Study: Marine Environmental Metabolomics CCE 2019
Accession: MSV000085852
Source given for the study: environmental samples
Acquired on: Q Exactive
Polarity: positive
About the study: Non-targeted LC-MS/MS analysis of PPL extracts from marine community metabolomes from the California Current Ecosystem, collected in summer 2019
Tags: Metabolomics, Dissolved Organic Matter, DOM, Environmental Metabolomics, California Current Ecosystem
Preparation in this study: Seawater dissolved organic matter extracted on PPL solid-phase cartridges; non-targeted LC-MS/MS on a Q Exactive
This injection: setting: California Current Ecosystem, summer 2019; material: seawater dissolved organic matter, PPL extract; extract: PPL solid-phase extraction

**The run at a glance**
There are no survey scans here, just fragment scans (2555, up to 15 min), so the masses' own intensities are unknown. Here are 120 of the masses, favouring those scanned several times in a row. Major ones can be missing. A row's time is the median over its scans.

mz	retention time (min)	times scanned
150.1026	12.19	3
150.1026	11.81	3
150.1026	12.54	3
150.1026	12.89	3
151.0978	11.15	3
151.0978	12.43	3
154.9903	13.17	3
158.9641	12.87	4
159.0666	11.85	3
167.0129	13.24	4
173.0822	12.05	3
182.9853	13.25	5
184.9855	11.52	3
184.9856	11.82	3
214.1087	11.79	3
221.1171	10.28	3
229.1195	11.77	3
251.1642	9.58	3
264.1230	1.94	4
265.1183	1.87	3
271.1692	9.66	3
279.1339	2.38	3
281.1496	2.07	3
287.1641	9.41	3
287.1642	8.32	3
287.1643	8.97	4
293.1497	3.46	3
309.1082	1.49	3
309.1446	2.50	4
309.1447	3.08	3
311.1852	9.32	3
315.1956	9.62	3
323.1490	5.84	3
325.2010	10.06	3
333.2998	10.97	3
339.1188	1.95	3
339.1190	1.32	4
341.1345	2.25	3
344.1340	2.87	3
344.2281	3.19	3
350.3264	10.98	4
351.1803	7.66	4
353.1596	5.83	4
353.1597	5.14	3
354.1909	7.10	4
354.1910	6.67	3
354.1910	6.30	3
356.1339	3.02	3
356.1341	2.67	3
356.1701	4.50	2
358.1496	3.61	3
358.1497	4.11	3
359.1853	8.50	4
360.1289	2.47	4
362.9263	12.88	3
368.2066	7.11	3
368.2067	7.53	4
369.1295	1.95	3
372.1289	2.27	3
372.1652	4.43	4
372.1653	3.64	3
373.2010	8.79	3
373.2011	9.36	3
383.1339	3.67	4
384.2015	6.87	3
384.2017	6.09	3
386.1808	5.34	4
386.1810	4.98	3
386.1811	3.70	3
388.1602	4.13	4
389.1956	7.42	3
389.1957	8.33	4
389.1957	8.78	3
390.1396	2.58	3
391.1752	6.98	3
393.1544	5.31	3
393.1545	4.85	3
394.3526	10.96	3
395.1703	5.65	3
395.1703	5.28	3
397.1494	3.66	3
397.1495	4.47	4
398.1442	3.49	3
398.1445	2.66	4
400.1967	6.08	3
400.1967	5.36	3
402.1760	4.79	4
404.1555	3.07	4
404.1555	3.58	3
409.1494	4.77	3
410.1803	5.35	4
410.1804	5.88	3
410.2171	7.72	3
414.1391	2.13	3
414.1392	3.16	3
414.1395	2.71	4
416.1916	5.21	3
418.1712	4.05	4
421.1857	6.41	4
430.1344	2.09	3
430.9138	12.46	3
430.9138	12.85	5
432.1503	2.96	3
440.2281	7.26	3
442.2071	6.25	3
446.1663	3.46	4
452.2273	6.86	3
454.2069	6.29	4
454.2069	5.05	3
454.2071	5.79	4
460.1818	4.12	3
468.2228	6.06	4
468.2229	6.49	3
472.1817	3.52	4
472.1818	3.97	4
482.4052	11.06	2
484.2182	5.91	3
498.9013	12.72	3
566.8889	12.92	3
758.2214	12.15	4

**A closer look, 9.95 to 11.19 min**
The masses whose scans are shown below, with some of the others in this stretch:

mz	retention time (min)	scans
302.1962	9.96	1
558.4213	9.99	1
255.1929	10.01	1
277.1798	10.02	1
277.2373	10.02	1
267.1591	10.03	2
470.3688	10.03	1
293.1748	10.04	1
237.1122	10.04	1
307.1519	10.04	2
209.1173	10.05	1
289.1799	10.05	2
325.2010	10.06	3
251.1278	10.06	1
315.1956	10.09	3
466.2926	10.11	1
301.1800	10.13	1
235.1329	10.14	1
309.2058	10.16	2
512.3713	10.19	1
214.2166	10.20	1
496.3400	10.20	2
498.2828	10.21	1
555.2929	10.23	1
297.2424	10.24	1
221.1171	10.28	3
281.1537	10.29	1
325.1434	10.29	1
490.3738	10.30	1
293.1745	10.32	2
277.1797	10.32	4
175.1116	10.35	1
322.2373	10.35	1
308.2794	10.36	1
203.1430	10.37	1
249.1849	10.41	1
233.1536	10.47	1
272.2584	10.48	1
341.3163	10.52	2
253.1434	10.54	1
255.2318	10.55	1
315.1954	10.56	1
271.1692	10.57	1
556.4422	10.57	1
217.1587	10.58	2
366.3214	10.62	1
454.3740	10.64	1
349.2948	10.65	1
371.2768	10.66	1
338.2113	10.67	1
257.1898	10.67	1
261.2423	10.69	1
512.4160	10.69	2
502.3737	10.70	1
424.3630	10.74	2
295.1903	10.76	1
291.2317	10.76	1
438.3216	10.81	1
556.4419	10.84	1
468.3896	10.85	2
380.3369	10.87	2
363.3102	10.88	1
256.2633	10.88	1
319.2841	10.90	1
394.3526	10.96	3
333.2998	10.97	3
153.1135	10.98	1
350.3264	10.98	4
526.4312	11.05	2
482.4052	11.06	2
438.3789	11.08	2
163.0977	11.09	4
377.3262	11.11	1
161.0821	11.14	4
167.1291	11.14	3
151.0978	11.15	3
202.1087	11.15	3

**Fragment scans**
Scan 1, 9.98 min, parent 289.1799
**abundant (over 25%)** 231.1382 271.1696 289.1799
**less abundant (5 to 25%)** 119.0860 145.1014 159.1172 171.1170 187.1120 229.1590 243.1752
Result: The ion is C18H25O3+.
Peaks:
- 289.1799 precursor
- 271.1696 C18H23O2+ (H2O lost)
- 243.1752 C17H23O+ (CH2O2 lost)
- 231.1382 C15H19O2+ (C3H6O lost)
- 229.1590 C16H21O+ (C2H4O2 lost)
- 187.1120 C13H15O+
- 171.1170 C13H15+
- 159.1172 C12H15+
- 119.0860 C9H11+

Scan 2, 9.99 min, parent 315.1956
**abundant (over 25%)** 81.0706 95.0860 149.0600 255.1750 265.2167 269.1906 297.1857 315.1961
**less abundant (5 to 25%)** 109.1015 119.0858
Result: The ion is C20H27O3+.
Peaks:
- 315.1961 precursor
- 297.1857 C20H25O2+ (H2O lost)
- 269.1906 C19H25O+ (CH2O2 lost)
- 255.1750 C18H23O+ (C2H4O2 lost)
- 149.0600 C9H9O2+
- 119.0858 C9H11+
- 109.1015 C8H13+
- 95.0860 C7H11+
- 81.0706 C6H9+

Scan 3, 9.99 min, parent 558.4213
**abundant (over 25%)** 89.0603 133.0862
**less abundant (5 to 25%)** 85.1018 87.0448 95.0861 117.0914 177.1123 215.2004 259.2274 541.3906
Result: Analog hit: Polidocanol | CCCCCCCCCCCCOCCOCCOCCOCCOCCOCCOCCOCCOCCO | [M+NH4]+ | delta -42.0470 | -C3H6. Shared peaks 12, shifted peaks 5. Ion C27H60NO10+, neutral C27H56O10. The formula is firmer than the structure.
Peaks:
- 259.2274 C15H31O3+
- 215.2004 C13H27O2+
- 177.1123 C8H17O4+
- 133.0862 C6H13O3+
- 117.0914 C6H13O2+
- 89.0603 C4H9O2+
- 87.0448 C4H7O2+
- 85.1018 C6H13+

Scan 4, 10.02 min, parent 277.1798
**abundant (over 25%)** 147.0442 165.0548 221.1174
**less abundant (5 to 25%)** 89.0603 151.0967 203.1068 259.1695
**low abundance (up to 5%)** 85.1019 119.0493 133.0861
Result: The ion is C17H25O3+.
Peaks:
- 259.1695 C17H23O2+ (H2O lost)
- 221.1174 C13H17O3+ (C4H8 lost)
- 203.1068 C13H15O2+ (C4H10O lost)
- 165.0548 C9H9O3+
- 147.0442 C9H7O2+
- 85.1019 C6H13+

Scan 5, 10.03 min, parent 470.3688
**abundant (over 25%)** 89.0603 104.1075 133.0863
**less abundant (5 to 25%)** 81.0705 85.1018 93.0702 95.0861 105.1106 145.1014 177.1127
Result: The ion is C23H52NO8+.
Peaks:
- 177.1127 C8H17O4+
- 133.0863 C6H13O3+
- 95.0861 C7H11+
- 93.0702 C7H9+
- 89.0603 C4H9O2+
- 85.1018 C6H13+
- 81.0705 C6H9+

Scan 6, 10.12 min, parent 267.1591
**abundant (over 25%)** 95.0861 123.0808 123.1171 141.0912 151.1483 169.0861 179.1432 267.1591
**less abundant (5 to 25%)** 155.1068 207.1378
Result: The ion is C15H23O4+.
Peaks:
- 267.1591 precursor
- 207.1378 C13H19O2+ (C2H4O2 lost)
- 179.1432 C12H19O+ (C3H4O3 lost)
- 169.0861 C9H13O3+ (C6H10O lost)
- 155.1068 C9H15O2+
- 151.1483 C11H19+
- 141.0912 C8H13O2+
- 123.1171 C9H15+
- 123.0808 C8H11O+
- 95.0861 C7H11+

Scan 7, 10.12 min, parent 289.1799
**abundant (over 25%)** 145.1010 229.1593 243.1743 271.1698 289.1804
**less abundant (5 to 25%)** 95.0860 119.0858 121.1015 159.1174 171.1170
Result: The ion is C18H25O3+.
Peaks:
- 289.1804 precursor
- 271.1698 C18H23O2+ (H2O lost)
- 243.1743 C17H23O+ (CH2O2 lost)
- 229.1593 C16H21O+ (C2H4O2 lost)
- 171.1170 C13H15+
- 159.1174 C12H15+
- 121.1015 C9H13+
- 119.0858 C9H11+
- 95.0860 C7H11+

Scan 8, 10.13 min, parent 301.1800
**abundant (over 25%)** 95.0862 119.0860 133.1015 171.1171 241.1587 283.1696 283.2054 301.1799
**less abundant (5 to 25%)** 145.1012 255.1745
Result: The ion is C19H25O3+.
Peaks:
- 301.1799 precursor
- 283.1696 C19H23O2+ (H2O lost)
- 255.1745 C18H23O+ (CH2O2 lost)
- 241.1587 C17H21O+ (C2H4O2 lost)
- 171.1171 C13H15+
- 133.1015 C10H13+
- 119.0860 C9H11+
- 95.0862 C7H11+

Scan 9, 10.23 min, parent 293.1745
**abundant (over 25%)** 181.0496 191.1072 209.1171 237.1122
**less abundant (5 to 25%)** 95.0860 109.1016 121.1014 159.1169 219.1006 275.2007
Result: The ion is C17H25O4+.
Peaks:
- 237.1122 C13H17O4+ (C4H8 lost)
- 209.1171 C12H17O3+ (C5H8O lost)
- 191.1072 C12H15O2+
- 181.0496 C9H9O4+
- 159.1169 C12H15+
- 121.1014 C9H13+
- 109.1016 C8H13+
- 95.0860 C7H11+

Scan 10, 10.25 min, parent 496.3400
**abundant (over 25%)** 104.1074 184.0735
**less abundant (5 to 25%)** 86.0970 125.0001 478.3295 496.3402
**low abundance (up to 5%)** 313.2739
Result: LPC 16:0, C24H50NO7P, [M+H]+; lysophosphatidylcholine by its class-specific fragments.
Peaks:
- 496.3402 precursor
- 478.3295 C24H49NO6P+ (H2O lost)
- 184.0735 C5H15NO4P+
- 125.0001 C2H6O4P+
- 104.1074 C5H14NO+
- 86.0970 C5H12N+

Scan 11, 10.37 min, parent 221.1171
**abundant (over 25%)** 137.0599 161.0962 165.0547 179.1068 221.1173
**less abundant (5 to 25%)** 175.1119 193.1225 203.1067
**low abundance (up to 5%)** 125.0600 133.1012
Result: The ion is C13H17O3+.
Peaks:
- 221.1173 precursor
- 203.1067 C13H15O2+ (H2O lost)
- 193.1225 C12H17O2+ (CO lost)
- 179.1068 C11H15O2+ (C2H2O lost)
- 175.1119 C12H15O+ (CH2O2 lost)
- 165.0547 C9H9O3+ (C4H8 lost)
- 161.0962 C11H13O+ (C2H4O2 lost)
- 137.0599 C8H9O2+ (C5H8O lost)
- 133.1012 C10H13+ (C3H4O3 lost)
- 125.0600 C7H9O2+ (C6H8O lost)

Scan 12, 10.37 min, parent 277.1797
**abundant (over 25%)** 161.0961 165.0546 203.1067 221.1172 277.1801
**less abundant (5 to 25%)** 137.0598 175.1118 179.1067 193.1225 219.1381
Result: The ion is C17H25O3+.
Peaks:
- 277.1801 precursor
- 221.1172 C13H17O3+ (C4H8 lost)
- 219.1381 C14H19O2+ (C3H6O lost)
- 203.1067 C13H15O2+ (C4H10O lost)
- 193.1225 C12H17O2+ (C5H8O lost)
- 179.1067 C11H15O2+ (C6H10O lost)
- 175.1118 C12H15O+
- 165.0546 C9H9O3+
- 161.0961 C11H13O+
- 137.0598 C8H9O2+
Possible structures for C17H24O3 [M+H]+ (probability):
- CC(C)(C)C1=CC(=CC(=O)CO)C=C(C(C)(C)C)C1=O: 10%
- something else: 90%

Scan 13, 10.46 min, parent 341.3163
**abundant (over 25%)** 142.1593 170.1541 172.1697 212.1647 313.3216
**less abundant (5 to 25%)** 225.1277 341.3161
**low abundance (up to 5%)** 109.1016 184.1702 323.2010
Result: Ion C20H41N2O2+, likely [M+H]+ of C20H40N2O2; structure open.
Peaks:
- 341.3161 precursor
- 313.3216 C19H41N2O+ (CO lost)
- 212.1647 C12H22NO2+
- 184.1702 C11H22NO+
- 172.1697 C10H22NO+
- 170.1541 C10H20NO+
- 142.1593 C9H20N+

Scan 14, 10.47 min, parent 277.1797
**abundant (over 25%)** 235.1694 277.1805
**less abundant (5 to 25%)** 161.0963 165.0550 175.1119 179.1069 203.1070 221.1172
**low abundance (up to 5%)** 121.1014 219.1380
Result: The ion is C17H25O3+.
Peaks:
- 277.1805 precursor
- 235.1694 C15H23O2+ (C2H2O lost)
- 221.1172 C13H17O3+ (C4H8 lost)
- 219.1380 C14H19O2+ (C3H6O lost)
- 203.1070 C13H15O2+ (C4H10O lost)
- 179.1069 C11H15O2+ (C6H10O lost)
- 175.1119 C12H15O+
- 165.0550 C9H9O3+
- 161.0963 C11H13O+

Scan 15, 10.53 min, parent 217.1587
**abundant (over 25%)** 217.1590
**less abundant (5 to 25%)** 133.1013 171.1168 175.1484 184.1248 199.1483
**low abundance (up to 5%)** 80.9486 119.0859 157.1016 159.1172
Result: The ion is C15H21O+.
Peaks:
- 217.1590 precursor
- 199.1483 C15H19+ (H2O lost)
- 184.1248 C14H16+•
- 175.1484 C13H19+ (C2H2O lost)
- 171.1168 C13H15+ (C2H6O lost)
- 159.1172 C12H15+ (C3H6O lost)
- 133.1013 C10H13+ (C5H8O lost)
- 119.0859 C9H11+ (C6H10O lost)

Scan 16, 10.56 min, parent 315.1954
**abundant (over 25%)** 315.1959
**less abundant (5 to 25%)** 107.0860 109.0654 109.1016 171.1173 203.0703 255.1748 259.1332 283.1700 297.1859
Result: The ion is C20H27O3+.
Peaks:
- 315.1959 precursor
- 297.1859 C20H25O2+ (H2O lost)
- 283.1700 C19H23O2+ (CH4O lost)
- 259.1332 C16H19O3+ (C4H8 lost)
- 255.1748 C18H23O+ (C2H4O2 lost)
- 203.0703 C12H11O3+
- 171.1173 C13H15+
- 109.1016 C8H13+
- 109.0654 C7H9O+
- 107.0860 C8H11+

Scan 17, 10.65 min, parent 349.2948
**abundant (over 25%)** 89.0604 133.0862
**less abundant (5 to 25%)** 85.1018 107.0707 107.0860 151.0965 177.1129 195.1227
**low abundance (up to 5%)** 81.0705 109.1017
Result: Tentatively 2-[2-[2-(2-undecoxyethoxy)ethoxy]ethoxy]ethanol, CCCCCCCCCCCOCCOCCOCCOCCO or a related isomer (C19H40O5, [M+H]+).
Peaks:
- 195.1227 C8H19O5+
- 151.0965 C6H15O4+
- 109.1017 C8H13+
- 107.0860 C8H11+
- 107.0707 C4H11O3+
- 85.1018 C6H13+
- 81.0705 C6H9+

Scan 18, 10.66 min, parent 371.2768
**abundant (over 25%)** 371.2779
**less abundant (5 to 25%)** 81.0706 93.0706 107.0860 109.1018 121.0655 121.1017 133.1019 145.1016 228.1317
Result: Comes out with scan 17, and the two masses fit one molecule, C19H40O5, as [M+H]+ there and [M+Na]+ here. That would make the ion C19H40NaO5+.
Peaks:
- 371.2779 precursor
- 133.1019 C10H13+
- 121.1017 C9H13+
- 121.0655 C8H9O+
- 109.1018 C8H13+
- 107.0860 C8H11+
- 93.0706 C7H9+
- 81.0706 C6H9+

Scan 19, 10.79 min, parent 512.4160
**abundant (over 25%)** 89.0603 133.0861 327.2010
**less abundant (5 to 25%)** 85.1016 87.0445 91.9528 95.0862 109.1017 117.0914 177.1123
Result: Ion C26H58NO8+, likely [M+NH4]+ of C26H54O8; structure open.
Peaks:
- 177.1123 C8H17O4+
- 133.0861 C6H13O3+
- 117.0914 C6H13O2+
- 109.1017 C8H13+
- 95.0862 C7H11+
- 89.0603 C4H9O2+
- 87.0445 C4H7O2+
- 85.1016 C6H13+

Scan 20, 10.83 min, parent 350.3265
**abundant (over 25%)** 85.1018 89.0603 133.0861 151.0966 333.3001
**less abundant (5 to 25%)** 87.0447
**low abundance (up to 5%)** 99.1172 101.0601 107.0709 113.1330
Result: Tentatively 2-[2-(2-tridecoxyethoxy)ethoxy]ethanol, CCCCCCCCCCCCCOCCOCCOCCO or a related isomer (C19H40O4, [M+NH4]+).
Peaks:
- 333.3001 C19H41O4+ (NH3 lost)
- 151.0966 C6H15O4+
- 107.0709 C4H11O3+
- 87.0447 C4H7O2+
- 85.1018 C6H13+

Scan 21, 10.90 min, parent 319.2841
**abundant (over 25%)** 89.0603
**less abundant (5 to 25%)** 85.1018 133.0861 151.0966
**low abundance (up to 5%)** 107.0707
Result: Neutral formula C18H38O4 ([M+H]+); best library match Triethylene Glycol Monododecyl Ether, SMILES CCCCCCCCCCCCOCCOCCOCCO. Chain isomers are possible.
Peaks:
- 151.0966 C6H15O4+
- 107.0707 C4H11O3+
- 85.1018 C6H13+

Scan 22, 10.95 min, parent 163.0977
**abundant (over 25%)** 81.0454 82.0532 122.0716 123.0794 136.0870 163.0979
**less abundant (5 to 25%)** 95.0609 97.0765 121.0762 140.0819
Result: The ion is C8H11N4+.
Peaks:
- 163.0979 precursor
- 136.0870 C7H10N3+ (HCN lost)
- 123.0794 C6H9N3+•
- 122.0716 C6H8N3+ (C2H3N lost)
- 121.0762 C7H9N2+ (CH2N2 lost)
- 97.0765 C5H9N2+ (C3H2N2 lost)
- 95.0609 C5H7N2+ (C3H4N2 lost)
- 81.0454 C4H5N2+ (C4H6N2 lost)

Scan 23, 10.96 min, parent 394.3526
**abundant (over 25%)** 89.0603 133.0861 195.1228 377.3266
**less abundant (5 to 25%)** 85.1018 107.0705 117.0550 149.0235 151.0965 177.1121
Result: Ion C21H48NO5+, likely [M+NH4]+ of C21H44O5; structure open. Likely class: Organooxygen compounds.
Peaks:
- 377.3266 C21H45O5+ (NH3 lost)
- 195.1228 C8H19O5+
- 151.0965 C6H15O4+
- 117.0550 C5H9O3+
- 107.0705 C4H11O3+
- 85.1018 C6H13+
Possible structures for C21H44O5 [M+NH4]+ (probability):
- 2-[2-[2-(2-tridecoxyethoxy)ethoxy]ethoxy]ethanol, CCCCCCCCCCCCCOCCOCCOCCOCCO: 13%
- 2-[2-[2-(2-tridecan-7-yloxyethoxy)ethoxy]ethoxy]ethanol, CCCCCCC(CCCCCC)OCCOCCOCCOCCO: 6%
- CCCCCCCCCCCC(C)OCCOCCOCCOCCO (in silico): 4%
- something else: 77%

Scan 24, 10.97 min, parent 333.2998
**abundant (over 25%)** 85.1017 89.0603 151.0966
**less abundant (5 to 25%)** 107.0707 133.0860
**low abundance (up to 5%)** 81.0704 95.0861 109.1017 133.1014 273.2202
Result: Comes out with scan 20, and together they fit one molecule, C19H40O4, as [M+NH4]+ there and [M+H]+ here. The ion is then C19H41O4+.
Peaks:
- 151.0966 C6H15O4+
- 107.0707 C4H11O3+
- 95.0861 C7H11+
- 85.1017 C6H13+
Possible structures for C19H40O4 [M+H]+ (probability):
- 2-[2-(2-tridecoxyethoxy)ethoxy]ethanol, CCCCCCCCCCCCCOCCOCCOCCO: 51%
- something else: 49%

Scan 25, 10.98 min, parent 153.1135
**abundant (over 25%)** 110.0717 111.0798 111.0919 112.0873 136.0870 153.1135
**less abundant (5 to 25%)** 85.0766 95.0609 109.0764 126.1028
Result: The ion is C7H13N4+.
Peaks:
- 153.1135 precursor
- 136.0870 C7H10N3+ (NH3 lost)
- 126.1028 C6H12N3+ (HCN lost)
- 112.0873 C5H10N3+ (C2H3N lost)
- 111.0919 C6H11N2+ (CH2N2 lost)
- 110.0717 C5H8N3+ (C2H5N lost)
- 109.0764 C6H9N2+ (CH4N2 lost)
- 95.0609 C5H7N2+ (C2H6N2 lost)
- 85.0766 C4H9N2+ (C3H4N2 lost)

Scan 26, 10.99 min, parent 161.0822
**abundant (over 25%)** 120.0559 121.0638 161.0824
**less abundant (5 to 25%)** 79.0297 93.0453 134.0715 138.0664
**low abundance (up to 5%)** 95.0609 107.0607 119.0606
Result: The ion is C8H9N4+.
Peaks:
- 161.0824 precursor
- 134.0715 C7H8N3+ (HCN lost)
- 121.0638 C6H7N3+•
- 120.0559 C6H6N3+ (C2H3N lost)
- 119.0606 C7H7N2+ (CH2N2 lost)
- 107.0607 C6H7N2+ (C2H2N2 lost)
- 93.0453 C5H5N2+ (C3H4N2 lost)
- 79.0297 C4H3N2+ (C4H6N2 lost)

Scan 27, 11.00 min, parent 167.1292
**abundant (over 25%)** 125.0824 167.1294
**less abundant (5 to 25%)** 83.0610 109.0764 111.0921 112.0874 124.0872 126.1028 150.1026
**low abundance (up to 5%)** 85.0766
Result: Ion C8H15N4+, likely [M+H]+ of C8H14N4; structure open.
Peaks:
- 167.1294 precursor
- 150.1026 C8H12N3+ (NH3 lost)
- 126.1028 C6H12N3+ (C2H3N lost)
- 125.0824 C5H9N4+ (C3H6 lost)
- 124.0872 C6H10N3+ (C2H5N lost)
- 112.0874 C5H10N3+ (C3H5N lost)
- 111.0921 C6H11N2+ (C2H4N2 lost)
- 109.0764 C6H9N2+ (C2H6N2 lost)
- 85.0766 C4H9N2+ (C4H6N2 lost)
- 83.0610 C4H7N2+ (C4H8N2 lost)

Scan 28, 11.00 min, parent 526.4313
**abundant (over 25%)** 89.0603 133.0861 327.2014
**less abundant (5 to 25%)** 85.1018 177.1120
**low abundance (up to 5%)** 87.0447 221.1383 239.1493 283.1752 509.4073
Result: Ion C27H60NO8+, likely [M+NH4]+ of C27H56O8; structure open. Likely class: Organooxygen compounds.
Peaks:
- 327.2014 C14H31O8+
- 85.1018 C6H13+
Possible structures for C27H56O8 [M+NH4]+ (probability):
- CCCCCCCCCCCCCOCCOCCOCCOCCOCCOCCOCCO: 19%
- CCCCCCCCCCCC(C)OCCOCCOCCOCCOCCOCCOCCO (in silico): 10%
- something else: 71%

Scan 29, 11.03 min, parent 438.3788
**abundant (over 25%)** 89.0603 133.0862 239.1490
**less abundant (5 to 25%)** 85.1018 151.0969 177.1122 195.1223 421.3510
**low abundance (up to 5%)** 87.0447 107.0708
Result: Ion C23H52NO6+, likely [M+NH4]+ of C23H48O6; structure open.
Peaks:
- 239.1490 C10H23O6+
- 151.0969 C6H15O4+
- 85.1018 C6H13+
Possible structures for C23H48O6 [M+NH4]+ (probability):
- 2-[2-[2-[2-(2-tridecoxyethoxy)ethoxy]ethoxy]ethoxy]ethanol, CCCCCCCCCCCCCOCCOCCOCCOCCOCCO: 22%
- CCCCCCCCCCCC(C)OCCOCCOCCOCCOCCO (in silico): 5%
- something else: 73%

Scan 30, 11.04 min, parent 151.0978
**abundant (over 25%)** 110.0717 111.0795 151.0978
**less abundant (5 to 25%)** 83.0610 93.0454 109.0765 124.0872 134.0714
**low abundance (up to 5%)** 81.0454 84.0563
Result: The ion is C7H11N4+.
Peaks:
- 151.0978 precursor
- 134.0714 C7H8N3+ (NH3 lost)
- 124.0872 C6H10N3+ (HCN lost)
- 110.0717 C5H8N3+ (C2H3N lost)
- 109.0765 C6H9N2+ (CH2N2 lost)
- 93.0454 C5H5N2+ (C2H6N2 lost)
- 84.0563 C3H6N3+ (C4H5N lost)
- 83.0610 C4H7N2+ (C3H4N2 lost)
- 81.0454 C4H5N2+ (C3H6N2 lost)

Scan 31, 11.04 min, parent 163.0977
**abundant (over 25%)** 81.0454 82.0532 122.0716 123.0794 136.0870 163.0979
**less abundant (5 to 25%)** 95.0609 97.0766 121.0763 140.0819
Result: The ion is C8H11N4+.
Peaks:
- 163.0979 precursor
- 136.0870 C7H10N3+ (HCN lost)
- 123.0794 C6H9N3+•
- 122.0716 C6H8N3+ (C2H3N lost)
- 121.0763 C7H9N2+ (CH2N2 lost)
- 97.0766 C5H9N2+ (C3H2N2 lost)
- 95.0609 C5H7N2+ (C3H4N2 lost)
- 81.0454 C4H5N2+ (C4H6N2 lost)

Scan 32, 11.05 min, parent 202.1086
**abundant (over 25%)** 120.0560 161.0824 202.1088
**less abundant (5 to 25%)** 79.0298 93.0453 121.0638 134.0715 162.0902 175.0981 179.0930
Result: The ion is C10H12N5+.
Peaks:
- 202.1088 precursor
- 175.0981 C9H11N4+ (HCN lost)
- 162.0902 C8H10N4+•
- 161.0824 C8H9N4+ (C2H3N lost)
- 134.0715 C7H8N3+ (C3H4N2 lost)
- 120.0560 C6H6N3+ (C4H6N2 lost)
- 93.0453 C5H5N2+
- 79.0298 C4H3N2+

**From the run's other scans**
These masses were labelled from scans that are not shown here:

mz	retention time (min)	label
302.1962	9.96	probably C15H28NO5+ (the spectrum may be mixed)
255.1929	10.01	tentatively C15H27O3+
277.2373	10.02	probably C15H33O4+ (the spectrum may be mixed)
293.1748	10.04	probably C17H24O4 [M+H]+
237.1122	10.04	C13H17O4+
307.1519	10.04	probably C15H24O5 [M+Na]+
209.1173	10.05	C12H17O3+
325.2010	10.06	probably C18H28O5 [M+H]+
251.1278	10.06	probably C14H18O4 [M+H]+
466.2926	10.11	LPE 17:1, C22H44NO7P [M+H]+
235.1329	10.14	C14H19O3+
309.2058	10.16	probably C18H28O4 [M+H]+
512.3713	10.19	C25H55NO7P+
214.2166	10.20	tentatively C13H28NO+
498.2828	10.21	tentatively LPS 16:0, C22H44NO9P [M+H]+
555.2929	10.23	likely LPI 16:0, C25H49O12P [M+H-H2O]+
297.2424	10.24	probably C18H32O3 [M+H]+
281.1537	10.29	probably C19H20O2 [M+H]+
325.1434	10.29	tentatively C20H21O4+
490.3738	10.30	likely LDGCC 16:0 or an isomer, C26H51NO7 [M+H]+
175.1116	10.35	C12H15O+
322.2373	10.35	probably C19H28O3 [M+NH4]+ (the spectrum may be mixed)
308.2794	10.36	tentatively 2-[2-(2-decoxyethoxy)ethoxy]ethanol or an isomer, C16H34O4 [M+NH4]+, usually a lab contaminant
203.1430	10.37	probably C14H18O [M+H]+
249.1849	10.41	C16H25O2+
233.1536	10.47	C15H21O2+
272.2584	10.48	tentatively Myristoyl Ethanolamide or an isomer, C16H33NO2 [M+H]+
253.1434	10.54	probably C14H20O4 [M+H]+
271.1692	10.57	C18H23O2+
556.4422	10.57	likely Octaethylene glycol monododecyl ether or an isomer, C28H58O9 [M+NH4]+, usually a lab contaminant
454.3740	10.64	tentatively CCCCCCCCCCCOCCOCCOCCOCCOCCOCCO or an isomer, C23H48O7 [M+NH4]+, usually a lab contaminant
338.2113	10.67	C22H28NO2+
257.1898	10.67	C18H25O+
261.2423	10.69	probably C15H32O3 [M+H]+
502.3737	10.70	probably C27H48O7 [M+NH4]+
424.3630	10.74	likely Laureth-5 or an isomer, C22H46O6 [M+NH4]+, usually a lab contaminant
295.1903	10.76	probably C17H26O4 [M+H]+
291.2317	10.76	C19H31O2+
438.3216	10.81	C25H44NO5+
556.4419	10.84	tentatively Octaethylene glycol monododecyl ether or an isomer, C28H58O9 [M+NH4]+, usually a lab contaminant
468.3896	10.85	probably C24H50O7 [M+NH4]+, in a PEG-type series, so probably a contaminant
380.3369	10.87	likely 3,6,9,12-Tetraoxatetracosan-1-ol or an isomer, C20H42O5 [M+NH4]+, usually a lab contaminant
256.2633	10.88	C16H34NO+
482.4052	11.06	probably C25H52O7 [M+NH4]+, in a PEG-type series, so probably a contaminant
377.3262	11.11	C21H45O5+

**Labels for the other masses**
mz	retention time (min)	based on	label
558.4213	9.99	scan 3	probably C27H56O10 [M+NH4]+
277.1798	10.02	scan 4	C17H25O3+
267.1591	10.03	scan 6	C15H23O4+
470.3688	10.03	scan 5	C23H52NO8+
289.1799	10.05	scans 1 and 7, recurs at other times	C18H25O3+ (perhaps background, or a peak's tail)
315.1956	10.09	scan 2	C20H27O3+
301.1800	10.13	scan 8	C19H25O3+
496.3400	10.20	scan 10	LPC 16:0, C24H50NO7P [M+H]+
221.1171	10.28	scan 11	C13H17O3+
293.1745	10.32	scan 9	C17H25O4+
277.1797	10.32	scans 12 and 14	C17H25O3+
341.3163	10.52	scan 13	probably C20H40N2O2 [M+H]+
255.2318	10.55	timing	probably [M+H-NH3]+ of the molecule that gives 272.2584 (tentatively Myristoyl Ethanolamide or an isomer)
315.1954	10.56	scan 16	C20H27O3+
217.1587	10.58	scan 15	C15H21O+
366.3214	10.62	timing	probably [M+NH4]+ of the molecule that gives 349.2948 (C19H40O5), usually a lab contaminant
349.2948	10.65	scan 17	tentatively 2-[2-[2-(2-undecoxyethoxy)ethoxy]ethoxy]ethanol or an isomer, C19H40O5 [M+H]+, usually a lab contaminant
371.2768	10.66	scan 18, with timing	probably [M+Na]+ of the molecule that gives 349.2948 (C19H40O5), usually a lab contaminant
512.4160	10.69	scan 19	probably C26H54O8 [M+NH4]+, in a PEG-type series, so probably a contaminant
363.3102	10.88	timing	probably [M+H]+ of the molecule that gives 380.3369 (likely 3,6,9,12-Tetraoxatetracosan-1-ol or an isomer), usually a lab contaminant
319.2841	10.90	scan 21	putatively Triethylene Glycol Monododecyl Ether or an isomer, C18H38O4 [M+H]+, usually a lab contaminant
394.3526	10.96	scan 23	probably C21H44O5 [M+NH4]+, in a PEG-type series, so probably a contaminant
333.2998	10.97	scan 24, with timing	probably [M+H]+ of the molecule that gives 350.3264 (tentatively 2-[2-(2-tridecoxyethoxy)ethoxy]ethanol or an isomer), usually a lab contaminant
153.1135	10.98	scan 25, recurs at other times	C7H13N4+ (perhaps background, or a peak's tail)
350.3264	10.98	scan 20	tentatively 2-[2-(2-tridecoxyethoxy)ethoxy]ethanol or an isomer, C19H40O4 [M+NH4]+, usually a lab contaminant
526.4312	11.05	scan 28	probably C27H56O8 [M+NH4]+, in a PEG-type series, so probably a contaminant
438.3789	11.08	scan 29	probably C23H48O6 [M+NH4]+, in a PEG-type series, so probably a contaminant
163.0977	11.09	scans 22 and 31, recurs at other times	C8H11N4+ (perhaps background, or a peak's tail)
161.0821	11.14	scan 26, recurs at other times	C8H9N4+ (perhaps background, or a peak's tail)
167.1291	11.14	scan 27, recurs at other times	probably C8H14N4 [M+H]+ (perhaps background, or a peak's tail)
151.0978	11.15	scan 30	C7H11N4+
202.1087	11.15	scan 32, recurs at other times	C10H12N5+ (perhaps background, or a peak's tail)

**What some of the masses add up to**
- At 10.48 min, 2 masses probably come from one molecule, tentatively Myristoyl Ethanolamide or an isomer (C16H33NO2): 272.2584 [M+H]+ and 255.2318 [M+H-NH3]+.
- At 10.65 min, 3 masses probably come from one molecule, tentatively 2-[2-[2-(2-undecoxyethoxy)ethoxy]ethoxy]ethanol or an isomer (C19H40O5), usually a lab contaminant: 349.2948 [M+H]+, 371.2768 [M+Na]+ and 366.3214 [M+NH4]+.
- At 10.87 min, 2 masses probably come from one molecule, likely 3,6,9,12-Tetraoxatetracosan-1-ol or an isomer (C20H42O5), usually a lab contaminant: 380.3369 [M+NH4]+ and 363.3102 [M+H]+.
- At 10.98 min, 2 masses probably come from one molecule, tentatively 2-[2-(2-tridecoxyethoxy)ethoxy]ethanol or an isomer (C19H40O4), usually a lab contaminant: 350.3264 [M+NH4]+ and 333.2998 [M+H]+.